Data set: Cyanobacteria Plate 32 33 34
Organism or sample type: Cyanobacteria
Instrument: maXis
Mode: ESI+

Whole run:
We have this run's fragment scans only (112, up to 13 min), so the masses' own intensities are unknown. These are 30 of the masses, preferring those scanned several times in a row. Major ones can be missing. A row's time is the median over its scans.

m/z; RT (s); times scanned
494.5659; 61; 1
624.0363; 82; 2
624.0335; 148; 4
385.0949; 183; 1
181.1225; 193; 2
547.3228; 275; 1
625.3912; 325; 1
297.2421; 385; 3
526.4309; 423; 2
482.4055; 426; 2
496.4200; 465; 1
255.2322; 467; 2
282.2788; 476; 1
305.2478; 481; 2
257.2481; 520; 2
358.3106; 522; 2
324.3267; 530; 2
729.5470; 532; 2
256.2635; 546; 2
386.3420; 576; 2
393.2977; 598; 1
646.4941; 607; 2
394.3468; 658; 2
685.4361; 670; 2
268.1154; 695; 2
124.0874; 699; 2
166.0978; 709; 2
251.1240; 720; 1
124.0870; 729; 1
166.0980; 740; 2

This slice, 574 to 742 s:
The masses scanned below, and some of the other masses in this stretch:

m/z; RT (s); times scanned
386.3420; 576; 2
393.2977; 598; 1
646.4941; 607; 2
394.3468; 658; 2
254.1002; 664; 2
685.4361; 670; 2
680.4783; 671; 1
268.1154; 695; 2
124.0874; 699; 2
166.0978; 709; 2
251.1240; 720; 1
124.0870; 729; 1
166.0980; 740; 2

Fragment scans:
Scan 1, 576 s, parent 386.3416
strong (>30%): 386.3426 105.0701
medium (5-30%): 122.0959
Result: Tentatively the lipid FA 18:1 amide of phenethylamine (C26H43NO, [M+H]+).
Peak formulas, by exact mass:
- 386.3426 C26H44NO+ (precursor)
- 122.0959 C8H12N+
- 105.0701 C8H9+

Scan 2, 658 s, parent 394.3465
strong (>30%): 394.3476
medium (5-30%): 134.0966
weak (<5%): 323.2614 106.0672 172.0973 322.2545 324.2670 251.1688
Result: Tentatively DODPA, CC(C)(C)CC(C)(C)c1ccc(Nc2ccc(C(C)(C)CC(C)(C)C)cc2)cc1 (C28H43N, [M+H]+).
Candidates for C28H43N [M+H]+, with the chance of each:
- DODPA, CC(C)(C)CC(C)(C)c1ccc(Nc2ccc(C(C)(C)CC(C)(C)C)cc2)cc1: 68%
- CCCCCC(C)(C)c1ccc(Nc2ccc(C(C)(C)CCCCC)cc2)cc1: 12%
- CCC(C)(C)C(C)(C)c1ccc(Nc2ccc(C(C)(C)C(C)(C)CC)cc2)cc1: 4%
- not listed: 16%
Peak formulas, by exact mass:
- 394.3476 C28H44N+ (precursor)
- 324.2670 C23H34N+ (loss of C5H10)
- 323.2614 C23H33N+•
- 322.2545 C23H32N+ (loss of C5H12)
- 134.0966 C9H12N+

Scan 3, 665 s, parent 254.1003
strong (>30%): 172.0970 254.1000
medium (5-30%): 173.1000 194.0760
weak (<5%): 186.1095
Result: Ion C10H17NNaO5+, likely [M+Na]+ of C10H17NO5; structure open. A better scan would help confirm this.
Candidates for C10H17NO5 [M+Na]+, with the chance of each:
- 2-[acetyl(2-acetyloxyethyl)amino]ethyl acetate, CC(=O)OCCN(CCOC(C)=O)C(C)=O: 33%
- not listed: 67%
Peak formulas, by exact mass:
- 254.1000 C10H17NNaO5+ (precursor)
- 172.0970 C8H14NO3+ (loss of C2H3NaO2)

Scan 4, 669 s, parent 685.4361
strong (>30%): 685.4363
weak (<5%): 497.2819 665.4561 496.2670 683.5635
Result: Best ion formula, uncertain: C42H63NaO4P+. This ion alone may not settle the call.

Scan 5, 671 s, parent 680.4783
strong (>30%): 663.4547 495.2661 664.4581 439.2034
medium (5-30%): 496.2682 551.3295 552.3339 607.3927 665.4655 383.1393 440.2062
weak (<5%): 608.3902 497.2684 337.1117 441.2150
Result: [M+NH4]+ of C42H63O4P, probably Tris(2,4-di-tert-butylphenyl)phosphate, CC(C)(C)c1ccc(OP(=O)(Oc2ccc(C(C)(C)C)cc2C(C)(C)C)Oc2ccc(C(C)(C)C)cc2C(C)(C)C)c(C(C)(C)C)c1.
Candidates for C42H63O4P [M+NH4]+, with the chance of each:
- Tris(2,4-di-tert-butylphenyl)phosphate, CC(C)(C)c1ccc(OP(=O)(Oc2ccc(C(C)(C)C)cc2C(C)(C)C)Oc2ccc(C(C)(C)C)cc2C(C)(C)C)c(C(C)(C)C)c1: 83%
- not listed: 17%
Peak formulas, by exact mass:
- 664.4581 C42H65O4P+•
- 663.4547 C42H64O4P+ (loss of NH3)
- 608.3902 C37H55NO4P+ (loss of C5H12)
- 607.3927 C38H56O4P+ (loss of C4H11N)
- 552.3339 C34H49O4P+•
- 551.3295 C34H48O4P+ (loss of C8H19N)
- 495.2661 C30H40O4P+ (loss of C12H27N)
- 439.2034 C26H32O4P+
- 383.1393 C22H24O4P+

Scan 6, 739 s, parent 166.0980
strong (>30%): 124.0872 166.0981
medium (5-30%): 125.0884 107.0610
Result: Ion C8H12N3O+, likely [M+H]+ of C8H11N3O; structure open.
Candidates for C8H11N3O [M+H]+, with the chance of each:
- CC(=O)Nc1nc(N)ccc1C (in silico): 9%
- CC(=O)Nc1cc(C)cc(N)n1 (in silico): 4%
- CC(=O)Nc1ccc(C)c(N)n1 (in silico): 4%
- not listed: 83%
Peak formulas, by exact mass:
- 166.0981 C8H12N3O+ (precursor)
- 124.0872 C6H10N3+ (loss of C2H2O)
- 107.0610 C6H7N2+ (loss of C2H5NO)

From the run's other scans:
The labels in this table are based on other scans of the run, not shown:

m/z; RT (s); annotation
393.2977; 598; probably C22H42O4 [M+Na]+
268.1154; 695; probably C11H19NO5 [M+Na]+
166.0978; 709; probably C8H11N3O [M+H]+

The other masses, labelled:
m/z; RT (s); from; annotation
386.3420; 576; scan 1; tentatively FA 18:1 amide of phenethylamine, C26H43NO [M+H]+
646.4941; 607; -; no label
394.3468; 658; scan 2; tentatively DODPA, C28H43N [M+H]+, usually a lab contaminant
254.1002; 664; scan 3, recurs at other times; probably C10H17NO5 [M+Na]+ (perhaps background, or a peak's tail)
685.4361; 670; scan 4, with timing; probably [M+Na]+ of the molecule that gives 680.4783 (likely Tris(2,4-di-tert-butylphenyl)phosphate), usually a lab contaminant
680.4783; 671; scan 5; likely Tris(2,4-di-tert-butylphenyl)phosphate, C42H63O4P [M+NH4]+, usually a lab contaminant
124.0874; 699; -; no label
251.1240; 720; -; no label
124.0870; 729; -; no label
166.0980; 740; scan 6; probably C8H11N3O [M+H]+

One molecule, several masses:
- At 671 s, 2 masses probably come from one molecule, likely Tris(2,4-di-tert-butylphenyl)phosphate (C42H63O4P), usually a lab contaminant: 680.4783 [M+NH4]+ and 685.4361 [M+Na]+.